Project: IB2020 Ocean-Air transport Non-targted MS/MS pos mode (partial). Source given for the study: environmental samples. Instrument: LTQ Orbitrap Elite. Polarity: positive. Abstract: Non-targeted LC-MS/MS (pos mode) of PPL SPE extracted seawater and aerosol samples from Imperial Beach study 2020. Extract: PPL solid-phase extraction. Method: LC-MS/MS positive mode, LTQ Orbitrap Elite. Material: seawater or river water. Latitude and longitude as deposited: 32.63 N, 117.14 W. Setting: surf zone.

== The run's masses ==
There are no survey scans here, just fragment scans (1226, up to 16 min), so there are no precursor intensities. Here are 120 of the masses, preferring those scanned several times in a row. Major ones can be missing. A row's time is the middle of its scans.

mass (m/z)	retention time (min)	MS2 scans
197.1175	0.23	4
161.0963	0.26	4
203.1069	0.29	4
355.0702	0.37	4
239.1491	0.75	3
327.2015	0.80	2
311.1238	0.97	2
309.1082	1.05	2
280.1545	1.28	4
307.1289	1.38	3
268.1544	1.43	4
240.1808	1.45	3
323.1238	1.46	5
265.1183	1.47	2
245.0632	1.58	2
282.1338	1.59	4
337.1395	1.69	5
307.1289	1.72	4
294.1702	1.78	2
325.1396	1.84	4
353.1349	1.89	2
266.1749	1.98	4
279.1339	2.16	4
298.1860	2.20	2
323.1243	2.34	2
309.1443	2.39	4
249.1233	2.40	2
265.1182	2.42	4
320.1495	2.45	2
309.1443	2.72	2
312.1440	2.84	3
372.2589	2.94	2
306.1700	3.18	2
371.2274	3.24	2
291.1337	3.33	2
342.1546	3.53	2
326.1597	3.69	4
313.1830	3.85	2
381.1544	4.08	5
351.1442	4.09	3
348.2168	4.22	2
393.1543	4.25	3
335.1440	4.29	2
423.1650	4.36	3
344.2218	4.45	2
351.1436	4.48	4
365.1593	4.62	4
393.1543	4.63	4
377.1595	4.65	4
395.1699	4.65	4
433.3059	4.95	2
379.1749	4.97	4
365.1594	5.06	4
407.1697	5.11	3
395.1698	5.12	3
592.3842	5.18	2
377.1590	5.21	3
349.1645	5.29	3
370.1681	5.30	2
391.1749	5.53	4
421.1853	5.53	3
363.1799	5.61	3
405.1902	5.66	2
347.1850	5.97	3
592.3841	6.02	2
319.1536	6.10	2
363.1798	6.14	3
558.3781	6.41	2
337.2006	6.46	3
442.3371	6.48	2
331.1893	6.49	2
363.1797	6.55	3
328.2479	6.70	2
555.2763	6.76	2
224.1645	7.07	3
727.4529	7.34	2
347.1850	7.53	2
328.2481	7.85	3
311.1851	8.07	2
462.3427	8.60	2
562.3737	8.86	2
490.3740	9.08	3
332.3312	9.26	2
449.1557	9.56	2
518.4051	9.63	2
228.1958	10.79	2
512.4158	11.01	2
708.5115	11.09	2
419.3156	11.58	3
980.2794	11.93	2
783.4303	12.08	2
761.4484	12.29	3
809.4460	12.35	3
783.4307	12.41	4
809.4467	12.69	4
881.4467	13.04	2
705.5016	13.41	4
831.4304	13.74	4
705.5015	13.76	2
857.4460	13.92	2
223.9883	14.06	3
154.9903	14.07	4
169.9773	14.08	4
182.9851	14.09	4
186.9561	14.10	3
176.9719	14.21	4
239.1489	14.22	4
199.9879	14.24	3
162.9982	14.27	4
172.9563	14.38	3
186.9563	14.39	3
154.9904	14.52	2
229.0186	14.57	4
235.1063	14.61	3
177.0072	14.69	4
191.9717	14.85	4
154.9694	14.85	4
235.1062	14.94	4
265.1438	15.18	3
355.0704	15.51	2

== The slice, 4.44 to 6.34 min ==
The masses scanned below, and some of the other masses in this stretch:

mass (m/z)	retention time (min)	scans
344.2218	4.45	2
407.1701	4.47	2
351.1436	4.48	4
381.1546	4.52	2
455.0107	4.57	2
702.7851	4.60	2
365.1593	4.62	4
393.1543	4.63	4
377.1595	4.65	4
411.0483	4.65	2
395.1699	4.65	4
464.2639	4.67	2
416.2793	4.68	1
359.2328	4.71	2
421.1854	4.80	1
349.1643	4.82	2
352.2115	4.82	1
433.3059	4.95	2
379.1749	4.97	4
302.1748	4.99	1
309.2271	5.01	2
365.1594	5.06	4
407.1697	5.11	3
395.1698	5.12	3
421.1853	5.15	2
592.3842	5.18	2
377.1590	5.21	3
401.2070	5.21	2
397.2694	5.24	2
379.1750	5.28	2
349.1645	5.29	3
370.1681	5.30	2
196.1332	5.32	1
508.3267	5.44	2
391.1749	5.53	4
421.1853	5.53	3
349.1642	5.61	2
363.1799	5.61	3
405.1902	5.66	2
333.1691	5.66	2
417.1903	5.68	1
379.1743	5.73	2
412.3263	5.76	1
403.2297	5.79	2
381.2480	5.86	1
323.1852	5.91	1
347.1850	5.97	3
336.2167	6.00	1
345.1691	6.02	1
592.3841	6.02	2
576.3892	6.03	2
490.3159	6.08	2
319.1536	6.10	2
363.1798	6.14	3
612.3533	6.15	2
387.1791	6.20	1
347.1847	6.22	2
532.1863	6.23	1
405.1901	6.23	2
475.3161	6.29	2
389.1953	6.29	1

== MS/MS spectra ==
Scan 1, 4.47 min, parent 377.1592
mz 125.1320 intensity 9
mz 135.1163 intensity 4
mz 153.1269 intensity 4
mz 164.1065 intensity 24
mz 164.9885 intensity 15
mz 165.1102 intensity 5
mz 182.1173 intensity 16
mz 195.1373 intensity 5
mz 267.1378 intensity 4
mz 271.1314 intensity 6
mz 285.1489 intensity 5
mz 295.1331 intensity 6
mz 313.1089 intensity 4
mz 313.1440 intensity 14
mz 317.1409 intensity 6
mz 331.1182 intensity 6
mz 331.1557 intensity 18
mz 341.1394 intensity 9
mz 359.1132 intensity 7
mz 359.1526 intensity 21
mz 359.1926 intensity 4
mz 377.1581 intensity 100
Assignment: The ion is C20H25O7+. A better scan would help confirm this.

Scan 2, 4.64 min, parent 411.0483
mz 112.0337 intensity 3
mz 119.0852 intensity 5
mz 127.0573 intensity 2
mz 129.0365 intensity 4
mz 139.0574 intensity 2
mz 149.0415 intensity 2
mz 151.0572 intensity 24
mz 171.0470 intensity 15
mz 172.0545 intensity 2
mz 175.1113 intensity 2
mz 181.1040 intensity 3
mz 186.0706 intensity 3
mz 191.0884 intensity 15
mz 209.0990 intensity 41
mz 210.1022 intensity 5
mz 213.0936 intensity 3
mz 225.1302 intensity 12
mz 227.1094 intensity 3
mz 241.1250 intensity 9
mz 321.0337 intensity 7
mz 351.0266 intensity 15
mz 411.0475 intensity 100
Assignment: Precursor loses C2H4O2 to 351.0266. By mass alone: 119.0852 C9H11+. Tentative formulas, best first: C16H20BrN4O2S+, score 0.33. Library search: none.

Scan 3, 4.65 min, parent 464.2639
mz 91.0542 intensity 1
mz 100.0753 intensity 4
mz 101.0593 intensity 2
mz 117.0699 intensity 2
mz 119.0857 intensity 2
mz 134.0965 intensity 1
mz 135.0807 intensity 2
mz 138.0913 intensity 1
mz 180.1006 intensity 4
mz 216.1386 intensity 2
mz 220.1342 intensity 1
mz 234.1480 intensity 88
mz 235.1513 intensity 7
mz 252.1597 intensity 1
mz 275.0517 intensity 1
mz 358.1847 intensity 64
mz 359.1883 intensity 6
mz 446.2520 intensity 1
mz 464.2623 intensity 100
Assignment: Tentative composition C25H38NO7+. Confidence 0.54.
Annotated peaks: 100.0753 = C5H10NO+ | 180.1006 = C10H14NO2+ | 234.1480 = C14H20NO2+ | 358.1847 = C17H28NO7+ (C8H10 lost) | 464.2623 = precursor

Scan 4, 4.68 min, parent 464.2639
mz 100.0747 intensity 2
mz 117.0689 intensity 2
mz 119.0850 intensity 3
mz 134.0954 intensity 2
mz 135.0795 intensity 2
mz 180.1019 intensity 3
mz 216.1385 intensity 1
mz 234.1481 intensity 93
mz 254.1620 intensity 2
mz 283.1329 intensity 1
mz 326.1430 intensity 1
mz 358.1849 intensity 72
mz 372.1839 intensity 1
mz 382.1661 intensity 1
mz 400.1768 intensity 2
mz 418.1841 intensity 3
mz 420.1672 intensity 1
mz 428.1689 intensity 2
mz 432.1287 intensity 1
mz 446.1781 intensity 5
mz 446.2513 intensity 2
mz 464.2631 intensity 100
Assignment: Tentative composition C25H38NO7+. Confidence 0.54.
Annotated peaks: 234.1481 = C14H20NO2+ | 358.1849 = C17H28NO7+ (C8H10 lost) | 464.2631 = precursor

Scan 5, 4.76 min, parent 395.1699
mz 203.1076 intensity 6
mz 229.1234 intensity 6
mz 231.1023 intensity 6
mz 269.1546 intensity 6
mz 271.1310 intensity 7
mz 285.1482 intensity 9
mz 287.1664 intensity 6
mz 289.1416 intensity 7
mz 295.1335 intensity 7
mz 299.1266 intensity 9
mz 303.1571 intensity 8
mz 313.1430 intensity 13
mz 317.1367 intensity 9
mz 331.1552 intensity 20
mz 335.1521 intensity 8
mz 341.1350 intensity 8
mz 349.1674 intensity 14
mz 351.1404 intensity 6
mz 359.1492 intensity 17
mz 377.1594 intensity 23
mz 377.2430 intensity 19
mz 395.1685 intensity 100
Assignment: Likely formula C20H26O8 ([M+H]+, ion C20H27O8+).

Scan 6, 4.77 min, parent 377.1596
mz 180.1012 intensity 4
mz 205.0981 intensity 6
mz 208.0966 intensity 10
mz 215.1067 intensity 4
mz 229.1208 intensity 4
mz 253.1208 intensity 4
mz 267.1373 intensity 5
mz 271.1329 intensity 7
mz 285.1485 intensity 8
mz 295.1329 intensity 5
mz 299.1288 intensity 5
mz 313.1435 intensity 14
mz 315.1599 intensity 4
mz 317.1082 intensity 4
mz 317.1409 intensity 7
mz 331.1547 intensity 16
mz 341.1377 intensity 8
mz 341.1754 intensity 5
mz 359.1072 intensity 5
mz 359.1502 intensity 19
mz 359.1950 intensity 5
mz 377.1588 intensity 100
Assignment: Elutes with scan 5, and together they fit one molecule, C20H26O8, as [M+H]+ there and [M+H-H2O]+ here. The ion is then C20H25O7+.

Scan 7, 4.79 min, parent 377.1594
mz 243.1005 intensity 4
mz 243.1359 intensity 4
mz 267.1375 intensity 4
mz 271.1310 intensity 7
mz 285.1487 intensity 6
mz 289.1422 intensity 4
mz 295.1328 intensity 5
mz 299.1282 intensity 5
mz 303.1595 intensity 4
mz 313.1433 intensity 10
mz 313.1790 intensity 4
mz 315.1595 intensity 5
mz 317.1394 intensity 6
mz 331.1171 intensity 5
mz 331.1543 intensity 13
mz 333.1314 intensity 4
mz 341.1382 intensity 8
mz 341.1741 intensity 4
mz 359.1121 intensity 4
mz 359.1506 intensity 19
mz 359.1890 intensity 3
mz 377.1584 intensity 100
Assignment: Appears at about the same time as scan 5, and the two masses fit one molecule, C20H26O8, as [M+H]+ there and [M+H-H2O]+ here. That would make the ion C20H25O7+.

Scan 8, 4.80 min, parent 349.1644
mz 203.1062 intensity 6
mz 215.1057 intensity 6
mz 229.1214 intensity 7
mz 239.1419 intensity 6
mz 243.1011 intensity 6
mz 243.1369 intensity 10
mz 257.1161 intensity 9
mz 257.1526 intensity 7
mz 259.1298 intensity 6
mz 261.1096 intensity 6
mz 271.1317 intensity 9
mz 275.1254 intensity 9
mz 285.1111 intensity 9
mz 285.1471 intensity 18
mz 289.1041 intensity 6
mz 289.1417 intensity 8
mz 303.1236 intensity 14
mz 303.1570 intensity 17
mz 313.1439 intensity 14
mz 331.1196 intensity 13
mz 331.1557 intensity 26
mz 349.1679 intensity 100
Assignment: Precursor loses CH2O2 to 303.1570, C2H4O2 to 289.1417, CH2O2 + H2O to 285.1471, C6H10O4 to 203.1062. Formula: undetermined. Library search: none.

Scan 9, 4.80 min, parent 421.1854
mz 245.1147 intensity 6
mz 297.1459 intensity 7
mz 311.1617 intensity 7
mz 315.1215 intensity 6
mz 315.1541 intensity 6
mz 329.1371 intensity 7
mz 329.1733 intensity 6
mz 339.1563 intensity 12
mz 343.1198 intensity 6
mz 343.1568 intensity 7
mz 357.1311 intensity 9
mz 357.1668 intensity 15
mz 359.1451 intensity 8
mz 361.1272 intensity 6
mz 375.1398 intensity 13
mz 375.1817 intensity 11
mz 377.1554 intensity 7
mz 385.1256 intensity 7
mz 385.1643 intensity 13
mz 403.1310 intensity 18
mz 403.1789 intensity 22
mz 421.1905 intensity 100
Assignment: Precursor loses CH2O2 + H2O to 357.1668. Formula: undetermined. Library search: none.

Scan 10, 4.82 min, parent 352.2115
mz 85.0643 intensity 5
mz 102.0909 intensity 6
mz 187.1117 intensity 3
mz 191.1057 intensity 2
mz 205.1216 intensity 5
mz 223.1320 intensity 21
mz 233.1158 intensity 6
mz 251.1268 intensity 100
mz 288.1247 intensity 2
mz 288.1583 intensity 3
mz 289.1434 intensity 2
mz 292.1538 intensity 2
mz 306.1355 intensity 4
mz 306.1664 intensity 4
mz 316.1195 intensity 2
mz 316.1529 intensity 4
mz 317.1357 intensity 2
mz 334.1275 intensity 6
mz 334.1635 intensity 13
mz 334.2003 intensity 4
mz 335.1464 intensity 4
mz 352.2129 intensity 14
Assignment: The ion is C19H30NO5+. Confidence 1.00.
Annotated peaks: 85.0643 = C5H9O+ | 205.1216 = C13H17O2+ (C6H13NO3 lost) | 223.1320 = C13H19O3+ (C6H11NO2 lost) | 233.1158 = C14H17O3+ (C5H13NO2 lost) | 251.1268 = C14H19O4+ (C5H11NO lost) | 352.2129 = precursor

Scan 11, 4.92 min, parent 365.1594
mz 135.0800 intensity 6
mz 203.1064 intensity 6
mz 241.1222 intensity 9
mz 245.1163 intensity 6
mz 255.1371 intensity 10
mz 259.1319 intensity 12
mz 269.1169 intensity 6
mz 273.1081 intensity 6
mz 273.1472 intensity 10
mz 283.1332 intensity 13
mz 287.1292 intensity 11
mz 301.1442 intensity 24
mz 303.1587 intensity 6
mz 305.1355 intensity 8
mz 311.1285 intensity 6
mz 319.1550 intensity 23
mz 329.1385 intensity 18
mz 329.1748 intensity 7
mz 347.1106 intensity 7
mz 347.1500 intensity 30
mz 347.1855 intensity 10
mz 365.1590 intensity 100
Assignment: The ion is C19H25O7+. A better scan would help confirm this.

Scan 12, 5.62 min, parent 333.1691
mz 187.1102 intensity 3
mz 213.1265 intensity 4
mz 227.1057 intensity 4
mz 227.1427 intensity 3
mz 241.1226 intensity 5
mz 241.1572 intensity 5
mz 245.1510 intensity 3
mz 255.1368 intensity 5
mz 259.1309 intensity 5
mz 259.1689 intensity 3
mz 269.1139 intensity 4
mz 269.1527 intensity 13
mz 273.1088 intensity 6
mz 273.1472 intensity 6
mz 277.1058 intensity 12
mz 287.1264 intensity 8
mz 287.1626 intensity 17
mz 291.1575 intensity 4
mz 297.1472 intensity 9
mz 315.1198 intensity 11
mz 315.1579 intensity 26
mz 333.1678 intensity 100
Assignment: The ion is C19H25O5+. Confidence 1.00.
Annotated peaks: 187.1102 = C13H15O+ (C6H10O4 lost) | 213.1265 = C15H17O+ (C4H8O4 lost) | 227.1057 = C15H15O2+ (C4H10O3 lost) | 227.1427 = C16H19O+ (C3H6O4 lost) | 241.1572 = C17H21O+ (C2H4O4 lost) | 255.1368 = C17H19O2+ (C2H6O3 lost) | 259.1309 = C16H19O3+ (C3H6O2 lost) | 259.1689 = C17H23O2+ (C2H2O3 lost) | 269.1527 = C18H21O2+ (CH2O2 + H2O lost) | 273.1472 = C17H21O3+ (C2H4O2 lost) | 277.1058 = C15H17O5+ (C4H8 lost) | 287.1264 = C17H19O4+ (C2H6O lost) | 287.1626 = C18H23O3+ (CH2O2 lost) | 291.1575 = C17H23O4+ (C2H2O lost) | 297.1472 = C19H21O3+ (2 H2O lost) | 315.1579 = C19H23O4+ (H2O lost) | 333.1678 = precursor

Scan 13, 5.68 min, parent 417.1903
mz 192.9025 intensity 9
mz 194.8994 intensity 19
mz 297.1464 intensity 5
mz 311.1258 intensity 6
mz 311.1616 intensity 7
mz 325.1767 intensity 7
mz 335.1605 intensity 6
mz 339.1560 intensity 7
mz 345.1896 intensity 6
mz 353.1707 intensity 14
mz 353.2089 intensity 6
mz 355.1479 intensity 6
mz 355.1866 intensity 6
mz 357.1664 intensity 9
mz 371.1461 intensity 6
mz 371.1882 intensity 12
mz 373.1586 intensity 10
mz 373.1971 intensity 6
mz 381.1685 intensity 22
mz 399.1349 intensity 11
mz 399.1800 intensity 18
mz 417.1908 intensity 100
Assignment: The ion is C23H29O7+.

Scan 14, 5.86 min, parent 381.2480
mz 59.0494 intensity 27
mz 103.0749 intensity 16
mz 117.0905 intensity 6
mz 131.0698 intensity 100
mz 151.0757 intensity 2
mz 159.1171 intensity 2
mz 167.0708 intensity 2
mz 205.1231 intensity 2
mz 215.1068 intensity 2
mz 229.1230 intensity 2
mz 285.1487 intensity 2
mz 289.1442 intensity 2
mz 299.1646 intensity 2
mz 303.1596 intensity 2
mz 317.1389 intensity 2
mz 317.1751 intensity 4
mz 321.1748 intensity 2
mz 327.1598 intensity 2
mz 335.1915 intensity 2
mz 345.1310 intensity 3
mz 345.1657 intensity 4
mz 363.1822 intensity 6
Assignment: The ion is C18H37O8+. Confidence 0.97.
Annotated peaks: 59.0494 = C3H7O+ | 103.0749 = C5H11O2+ | 117.0905 = C6H13O2+ | 131.0698 = C6H11O3+

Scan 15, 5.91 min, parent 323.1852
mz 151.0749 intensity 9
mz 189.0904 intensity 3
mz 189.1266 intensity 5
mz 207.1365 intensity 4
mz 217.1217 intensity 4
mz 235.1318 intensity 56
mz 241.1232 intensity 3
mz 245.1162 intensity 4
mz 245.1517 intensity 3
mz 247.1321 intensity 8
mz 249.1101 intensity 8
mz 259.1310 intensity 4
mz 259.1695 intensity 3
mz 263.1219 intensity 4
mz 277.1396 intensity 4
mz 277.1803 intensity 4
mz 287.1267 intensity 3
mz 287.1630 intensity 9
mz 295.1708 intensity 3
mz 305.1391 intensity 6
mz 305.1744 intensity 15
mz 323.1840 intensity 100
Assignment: The ion is C18H27O5+. Confidence 1.00.
Annotated peaks: 151.0749 = C9H11O2+ (C9H16O3 lost) | 189.0904 = C12H13O2+ (C6H14O3 lost) | 189.1266 = C13H17O+ (C5H10O4 lost) | 207.1365 = C13H19O2+ (C5H8O3 lost) | 217.1217 = C14H17O2+ (C4H10O3 lost) | 235.1318 = C14H19O3+ (C4H8O2 lost) | 245.1162 = C15H17O3+ | 245.1517 = C16H21O2+ (C2H6O3 lost) | 247.1321 = C15H19O3+ (C3H8O2 lost) | 249.1101 = C14H17O4+ (C4H10O lost) | 259.1310 = C16H19O3+ | 287.1630 = C18H23O3+ (2 H2O lost) | 305.1744 = C18H25O4+ (H2O lost) | 323.1840 = precursor

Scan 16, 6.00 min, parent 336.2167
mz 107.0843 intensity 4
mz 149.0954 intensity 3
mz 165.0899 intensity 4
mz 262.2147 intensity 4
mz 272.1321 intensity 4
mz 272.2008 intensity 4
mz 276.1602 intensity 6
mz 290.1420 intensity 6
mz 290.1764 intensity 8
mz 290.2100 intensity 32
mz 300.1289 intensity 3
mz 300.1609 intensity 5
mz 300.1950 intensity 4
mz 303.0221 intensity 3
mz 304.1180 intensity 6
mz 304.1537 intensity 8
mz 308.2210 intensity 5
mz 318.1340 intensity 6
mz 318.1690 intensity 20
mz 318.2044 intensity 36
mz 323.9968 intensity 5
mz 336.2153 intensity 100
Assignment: The ion is C19H30NO4+. Confidence 0.94.
Annotated peaks: 107.0843 = C8H11+ | 149.0954 = C10H13O+ (C9H17NO3 lost) | 165.0899 = C10H13O2+ (C9H17NO2 lost) | 262.2147 = C17H28NO+ (C2H2O3 lost) | 272.2008 = C18H26NO+ (CH2O2 + H2O lost) | 290.2100 = C18H28NO2+ (CH2O2 lost) | 300.1950 = C19H26NO2+ (2 H2O lost) | 308.2210 = C18H30NO3+ (CO lost) | 318.2044 = C19H28NO3+ (H2O lost) | 336.2153 = precursor

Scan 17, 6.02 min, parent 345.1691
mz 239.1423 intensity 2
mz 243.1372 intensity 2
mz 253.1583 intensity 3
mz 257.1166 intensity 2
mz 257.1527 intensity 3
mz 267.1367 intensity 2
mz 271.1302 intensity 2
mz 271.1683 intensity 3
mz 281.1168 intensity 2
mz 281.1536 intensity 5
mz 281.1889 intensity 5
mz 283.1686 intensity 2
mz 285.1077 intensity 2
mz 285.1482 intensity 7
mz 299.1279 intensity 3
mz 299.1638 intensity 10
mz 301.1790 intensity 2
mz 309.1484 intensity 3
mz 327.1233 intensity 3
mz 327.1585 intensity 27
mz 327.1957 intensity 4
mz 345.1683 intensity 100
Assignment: The ion is C20H25O5+. Confidence 0.99.
Annotated peaks: 239.1423 = C17H19O+ (C3H6O4 lost) | 243.1372 = C16H19O2+ (C4H6O3 lost) | 253.1583 = C18H21O+ (C2H4O4 lost) | 257.1166 = C16H17O3+ (C4H8O2 lost) | 257.1527 = C17H21O2+ (C3H4O3 lost) | 267.1367 = C18H19O2+ (C2H6O3 lost) | 271.1683 = C18H23O2+ (C2H2O3 lost) | 281.1168 = C18H17O3+ | 283.1686 = C19H23O2+ (CH2O3 lost) | 285.1482 = C18H21O3+ (C2H4O2 lost) | 299.1638 = C19H23O3+ (CH2O2 lost) | 301.1790 = C19H25O3+ (CO2 lost) | 309.1484 = C20H21O3+ (2 H2O lost) | 327.1585 = C20H23O4+ (H2O lost) | 345.1683 = precursor

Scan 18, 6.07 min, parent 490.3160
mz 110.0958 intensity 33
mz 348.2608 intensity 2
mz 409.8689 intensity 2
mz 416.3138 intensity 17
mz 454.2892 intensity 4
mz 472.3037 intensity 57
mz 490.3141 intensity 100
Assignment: The ion is C28H44NO6+. Confidence 0.99.
Chance of each structure for C28H43NO6 [M+H]+: Borrelidin, CC1CC(C)CC(C)C(O)C(C#N)=CC=CCC(C2CCCC2C(=O)O)OC(=O)CC(O)C(C)C1 18% | something else 82%
Annotated peaks: 110.0958 = C7H12N+ | 416.3138 = C26H42NO3+ (C2H2O3 lost) | 472.3037 = C28H42NO5+ (H2O lost) | 490.3141 = precursor

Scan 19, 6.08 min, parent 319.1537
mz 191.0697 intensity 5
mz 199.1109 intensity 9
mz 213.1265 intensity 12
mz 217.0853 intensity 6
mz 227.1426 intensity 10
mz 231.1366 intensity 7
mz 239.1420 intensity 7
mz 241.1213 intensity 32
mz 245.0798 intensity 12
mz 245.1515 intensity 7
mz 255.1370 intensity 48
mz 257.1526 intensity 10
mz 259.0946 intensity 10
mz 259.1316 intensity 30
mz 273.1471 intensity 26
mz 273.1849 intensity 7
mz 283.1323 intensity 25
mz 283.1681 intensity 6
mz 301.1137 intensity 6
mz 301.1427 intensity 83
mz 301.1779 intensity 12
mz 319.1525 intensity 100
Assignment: Likely formula C18H22O5 ([M+H]+, ion C18H23O5+). Confidence 0.87.
Annotated peaks: 191.0697 = C11H11O3+ (C7H12O2 lost) | 199.1109 = C14H15O+ (C4H8O4 lost) | 213.1265 = C15H17O+ (C3H6O4 lost) | 217.0853 = C13H13O3+ (C5H10O2 lost) | 227.1426 = C16H19O+ (C2H4O4 lost) | 231.1366 = C15H19O2+ (C3H4O3 lost) | 239.1420 = C17H19O+ (CH4O4 lost) | 241.1213 = C16H17O2+ (C2H6O3 lost) | 245.0798 = C14H13O4+ (C4H10O lost) | 255.1370 = C17H19O2+ (CH2O2 + H2O lost) | 257.1526 = C17H21O2+ (CH2O3 lost) | 259.0946 = C15H15O4+ (C3H8O lost) | 259.1316 = C16H19O3+ (C2H4O2 lost) | 273.1471 = C17H21O3+ (CH2O2 lost) | 283.1323 = C18H19O3+ (2 H2O lost) | 301.1427 = C18H21O4+ (H2O lost) | 319.1525 = precursor

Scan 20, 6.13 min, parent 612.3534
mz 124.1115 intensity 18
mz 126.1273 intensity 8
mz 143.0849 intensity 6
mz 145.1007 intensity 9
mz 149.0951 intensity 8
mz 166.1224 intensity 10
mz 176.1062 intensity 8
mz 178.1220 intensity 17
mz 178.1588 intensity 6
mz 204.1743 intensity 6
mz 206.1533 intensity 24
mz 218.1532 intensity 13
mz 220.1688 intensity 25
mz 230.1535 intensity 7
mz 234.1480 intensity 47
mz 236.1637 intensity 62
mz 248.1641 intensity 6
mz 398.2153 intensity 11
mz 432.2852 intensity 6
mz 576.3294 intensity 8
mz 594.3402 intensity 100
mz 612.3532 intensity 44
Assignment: Tentative composition C35H50NO8+. Confidence 0.61.
Annotated peaks: 124.1115 = C8H14N+ | 126.1273 = C8H16N+ | 143.0849 = C11H11+ | 145.1007 = C11H13+ | 149.0951 = C10H13O+ | 166.1224 = C10H16NO+ | 176.1062 = C11H14NO+ | 178.1220 = C11H16NO+ | 178.1588 = C12H20N+ | 204.1743 = C14H22N+ | 206.1533 = C13H20NO+ | 218.1532 = C14H20NO+ | 220.1688 = C14H22NO+ | 230.1535 = C15H20NO+ | 234.1480 = C14H20NO2+ | 236.1637 = C14H22NO2+ | 248.1641 = C15H22NO2+ | 398.2153 = C20H32NO7+ | 576.3294 = C35H46NO6+ (2 H2O lost) | 594.3402 = C35H48NO7+ (H2O lost) | 612.3532 = precursor

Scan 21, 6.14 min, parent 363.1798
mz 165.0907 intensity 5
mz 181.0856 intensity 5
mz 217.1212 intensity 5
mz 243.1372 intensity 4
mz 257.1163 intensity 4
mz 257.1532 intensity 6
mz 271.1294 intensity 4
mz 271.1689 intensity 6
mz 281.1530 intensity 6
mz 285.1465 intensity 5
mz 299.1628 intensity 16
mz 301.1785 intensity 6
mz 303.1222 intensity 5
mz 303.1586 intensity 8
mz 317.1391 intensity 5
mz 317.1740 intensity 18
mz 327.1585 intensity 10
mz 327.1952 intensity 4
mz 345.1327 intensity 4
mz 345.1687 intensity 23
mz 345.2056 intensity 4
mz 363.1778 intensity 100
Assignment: Likely formula C20H26O6 ([M+H]+, ion C20H27O6+). Confidence 0.93.
Annotated peaks: 165.0907 = C10H13O2+ (C10H14O4 lost) | 181.0856 = C10H13O3+ (C10H14O3 lost) | 217.1212 = C14H17O2+ (C6H10O4 lost) | 243.1372 = C16H19O2+ (C4H8O4 lost) | 257.1163 = C16H17O3+ (C4H10O3 lost) | 257.1532 = C17H21O2+ (C3H6O4 lost) | 271.1689 = C18H23O2+ (C2H4O4 lost) | 281.1530 = C19H21O2+ | 285.1465 = C18H21O3+ (C2H6O3 lost) | 299.1628 = C19H23O3+ (CH2O2 + H2O lost) | 301.1785 = C19H25O3+ (CH2O3 lost) | 303.1222 = C17H19O5+ (C3H8O lost) | 303.1586 = C18H23O4+ (C2H4O2 lost) | 317.1740 = C19H25O4+ (CH2O2 lost) | 327.1585 = C20H23O4+ (2 H2O lost) | 345.1687 = C20H25O5+ (H2O lost) | 363.1778 = precursor

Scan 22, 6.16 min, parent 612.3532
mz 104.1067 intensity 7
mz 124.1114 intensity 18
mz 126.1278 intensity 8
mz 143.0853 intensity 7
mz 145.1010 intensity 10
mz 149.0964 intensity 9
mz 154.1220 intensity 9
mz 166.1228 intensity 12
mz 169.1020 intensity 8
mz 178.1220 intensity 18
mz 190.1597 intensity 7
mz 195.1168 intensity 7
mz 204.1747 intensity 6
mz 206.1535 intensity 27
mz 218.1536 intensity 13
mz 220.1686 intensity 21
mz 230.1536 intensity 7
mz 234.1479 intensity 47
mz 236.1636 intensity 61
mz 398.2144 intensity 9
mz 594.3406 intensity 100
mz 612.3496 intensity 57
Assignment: Tentative composition C35H50NO8+. Confidence 0.61.
Chance of each structure for C35H49NO8 [M+H]+: CC=C(C)C1OC2(CC(=NOC)C1C)CC1CC(CC=C(C)CC(C)C=CC=C3COC4C(O)C(C)=CC(C(=O)O1)C34O)O2 14% | something else 86%
Annotated peaks: 104.1067 = C5H14NO+ | 124.1114 = C8H14N+ | 126.1278 = C8H16N+ | 143.0853 = C11H11+ | 145.1010 = C11H13+ | 149.0964 = C10H13O+ | 154.1220 = C9H16NO+ | 166.1228 = C10H16NO+ | 178.1220 = C11H16NO+ | 195.1168 = C15H15+ | 204.1747 = C14H22N+ | 206.1535 = C13H20NO+ | 218.1536 = C14H20NO+ | 220.1686 = C14H22NO+ | 230.1536 = C15H20NO+ | 234.1479 = C14H20NO2+ | 236.1636 = C14H22NO2+ | 398.2144 = C20H32NO7+ | 594.3406 = C35H48NO7+ (H2O lost) | 612.3496 = precursor

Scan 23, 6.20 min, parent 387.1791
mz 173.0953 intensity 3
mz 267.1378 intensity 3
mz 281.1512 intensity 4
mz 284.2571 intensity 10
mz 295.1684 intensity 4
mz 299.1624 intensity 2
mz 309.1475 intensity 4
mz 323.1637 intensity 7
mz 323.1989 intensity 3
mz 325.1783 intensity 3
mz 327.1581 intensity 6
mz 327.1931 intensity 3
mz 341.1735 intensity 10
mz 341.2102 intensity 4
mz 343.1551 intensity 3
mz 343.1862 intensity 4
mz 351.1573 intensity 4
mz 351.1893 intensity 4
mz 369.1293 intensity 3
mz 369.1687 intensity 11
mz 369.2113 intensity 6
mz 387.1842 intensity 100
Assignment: Precursor loses 2 H2O to 351.1573. Formula: undetermined. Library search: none.

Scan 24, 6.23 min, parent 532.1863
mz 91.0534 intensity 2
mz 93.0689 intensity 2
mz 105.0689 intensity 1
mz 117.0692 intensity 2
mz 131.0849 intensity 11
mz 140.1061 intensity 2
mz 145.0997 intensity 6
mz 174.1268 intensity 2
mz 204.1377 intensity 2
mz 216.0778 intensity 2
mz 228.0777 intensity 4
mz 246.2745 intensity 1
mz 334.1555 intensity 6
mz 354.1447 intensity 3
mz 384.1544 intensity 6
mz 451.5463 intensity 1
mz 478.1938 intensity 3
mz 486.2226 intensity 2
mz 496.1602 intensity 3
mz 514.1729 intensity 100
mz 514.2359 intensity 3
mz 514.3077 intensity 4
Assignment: Precursor loses H2O to 514.1729. Tentative formulas, best first: C32H26N3O5+, score 0.65. Under C32H26N3O5+: assigned product ions: 514.1729 C32H24N3O4+, 145.0997 C11H13+, 131.0849 C10H11+. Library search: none.

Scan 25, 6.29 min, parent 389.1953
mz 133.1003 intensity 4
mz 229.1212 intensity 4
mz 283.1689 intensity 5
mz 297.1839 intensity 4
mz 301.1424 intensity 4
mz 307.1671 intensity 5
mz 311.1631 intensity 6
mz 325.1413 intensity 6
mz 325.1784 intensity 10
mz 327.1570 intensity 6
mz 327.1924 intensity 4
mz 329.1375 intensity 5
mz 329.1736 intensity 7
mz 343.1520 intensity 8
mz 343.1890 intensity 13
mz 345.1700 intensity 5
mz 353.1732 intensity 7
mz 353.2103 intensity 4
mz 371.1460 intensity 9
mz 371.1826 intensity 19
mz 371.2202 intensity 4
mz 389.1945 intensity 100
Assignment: The ion is C22H29O6+. Confidence 1.00.
Annotated peaks: 133.1003 = C10H13+ | 229.1212 = C15H17O2+ (C7H12O4 lost) | 283.1689 = C19H23O2+ (C3H6O4 lost) | 297.1839 = C20H25O2+ (C2H4O4 lost) | 301.1424 = C18H21O4+ (C4H8O2 lost) | 307.1671 = C21H23O2+ | 311.1631 = C20H23O3+ (C2H6O3 lost) | 325.1413 = C20H21O4+ | 325.1784 = C21H25O3+ (CH2O2 + H2O lost) | 327.1570 = C20H23O4+ (C2H6O2 lost) | 329.1375 = C19H21O5+ (C3H8O lost) | 329.1736 = C20H25O4+ (C2H4O2 lost) | 343.1520 = C20H23O5+ (C2H6O lost) | 343.1890 = C21H27O4+ (CH2O2 lost) | 353.1732 = C22H25O4+ (2 H2O lost) | 371.1826 = C22H27O5+ (H2O lost) | 389.1945 = precursor

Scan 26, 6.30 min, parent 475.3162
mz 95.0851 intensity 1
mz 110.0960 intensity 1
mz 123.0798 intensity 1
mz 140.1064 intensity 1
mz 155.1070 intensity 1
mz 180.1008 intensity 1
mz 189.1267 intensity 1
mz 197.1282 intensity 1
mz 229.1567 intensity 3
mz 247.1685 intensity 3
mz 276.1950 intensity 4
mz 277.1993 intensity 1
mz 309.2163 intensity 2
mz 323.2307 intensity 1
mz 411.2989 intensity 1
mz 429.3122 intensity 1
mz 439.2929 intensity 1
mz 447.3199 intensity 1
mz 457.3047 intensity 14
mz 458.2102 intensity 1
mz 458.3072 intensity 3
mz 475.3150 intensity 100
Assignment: The ion is C27H43N2O5+. Confidence 0.99.
Annotated peaks: 95.0851 = C7H11+ | 110.0960 = C7H12N+ | 123.0798 = C8H11O+ | 140.1064 = C8H14NO+ | 155.1070 = C9H15O2+ | 180.1008 = C10H14NO2+ | 189.1267 = C13H17O+ | 197.1282 = C10H17N2O2+ | 247.1685 = C16H23O2+ | 276.1950 = C17H26NO2+ (C10H17NO3 lost) | 309.2163 = C17H29N2O3+ (C10H14O2 lost) | 323.2307 = C18H31N2O3+ (C9H12O2 lost) | 411.2989 = C26H39N2O2+ (CH2O2 + H2O lost) | 439.2929 = C27H39N2O3+ (2 H2O lost) | 447.3199 = C26H43N2O4+ (CO lost) | 457.3047 = C27H41N2O4+ (H2O lost) | 475.3150 = precursor

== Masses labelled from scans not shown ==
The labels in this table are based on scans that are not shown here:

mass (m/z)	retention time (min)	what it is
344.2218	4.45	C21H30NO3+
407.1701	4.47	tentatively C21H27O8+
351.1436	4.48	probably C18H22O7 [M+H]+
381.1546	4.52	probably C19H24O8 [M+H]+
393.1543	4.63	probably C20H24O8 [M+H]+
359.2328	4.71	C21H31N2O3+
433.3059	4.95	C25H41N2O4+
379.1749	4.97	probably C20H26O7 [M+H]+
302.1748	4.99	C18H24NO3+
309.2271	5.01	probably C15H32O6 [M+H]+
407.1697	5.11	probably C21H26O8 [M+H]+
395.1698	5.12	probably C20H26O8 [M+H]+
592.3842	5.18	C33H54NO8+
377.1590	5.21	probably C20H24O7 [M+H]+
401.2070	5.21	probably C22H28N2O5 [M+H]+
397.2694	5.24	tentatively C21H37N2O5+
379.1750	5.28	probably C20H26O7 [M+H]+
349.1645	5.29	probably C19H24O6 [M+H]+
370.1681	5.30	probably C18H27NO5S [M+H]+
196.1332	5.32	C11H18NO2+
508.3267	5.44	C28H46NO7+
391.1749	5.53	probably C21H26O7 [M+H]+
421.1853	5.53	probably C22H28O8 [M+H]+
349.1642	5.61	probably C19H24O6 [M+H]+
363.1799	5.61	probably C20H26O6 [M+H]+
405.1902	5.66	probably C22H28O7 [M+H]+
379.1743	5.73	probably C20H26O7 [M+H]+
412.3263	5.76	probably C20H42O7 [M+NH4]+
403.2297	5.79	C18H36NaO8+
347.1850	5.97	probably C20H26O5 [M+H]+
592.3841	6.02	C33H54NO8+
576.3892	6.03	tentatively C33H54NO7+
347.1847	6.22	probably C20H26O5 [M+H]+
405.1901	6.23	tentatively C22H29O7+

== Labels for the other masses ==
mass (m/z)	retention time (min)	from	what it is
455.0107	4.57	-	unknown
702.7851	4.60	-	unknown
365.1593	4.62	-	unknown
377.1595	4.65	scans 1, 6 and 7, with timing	probably [M+H-H2O]+ of the molecule that gives 395.1699 (C20H26O8)
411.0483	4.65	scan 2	unknown
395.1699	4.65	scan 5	probably C20H26O8 [M+H]+
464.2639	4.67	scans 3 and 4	tentatively C25H38NO7+
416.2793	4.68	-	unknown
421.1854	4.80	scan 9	unknown
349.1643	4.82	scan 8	unknown
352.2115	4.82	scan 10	C19H30NO5+
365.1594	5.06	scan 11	probably C19H25O7+
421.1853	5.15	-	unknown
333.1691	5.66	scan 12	C19H25O5+
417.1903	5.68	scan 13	probably C23H29O7+
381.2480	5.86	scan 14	C18H37O8+
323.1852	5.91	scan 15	C18H27O5+
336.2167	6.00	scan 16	C19H30NO4+
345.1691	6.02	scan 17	C20H25O5+
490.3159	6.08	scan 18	C28H44NO6+
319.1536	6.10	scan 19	probably C18H22O5 [M+H]+
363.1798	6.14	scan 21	probably C20H26O6 [M+H]+
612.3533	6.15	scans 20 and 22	tentatively C35H50NO8+
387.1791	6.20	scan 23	unknown
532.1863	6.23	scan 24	unknown
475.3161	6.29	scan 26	C27H43N2O5+
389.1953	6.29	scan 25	C22H29O6+

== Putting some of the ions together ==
- At 4.65 min, 2 masses probably come from one molecule, C20H26O8: 395.1699 [M+H]+ and 377.1595 [M+H-H2O]+.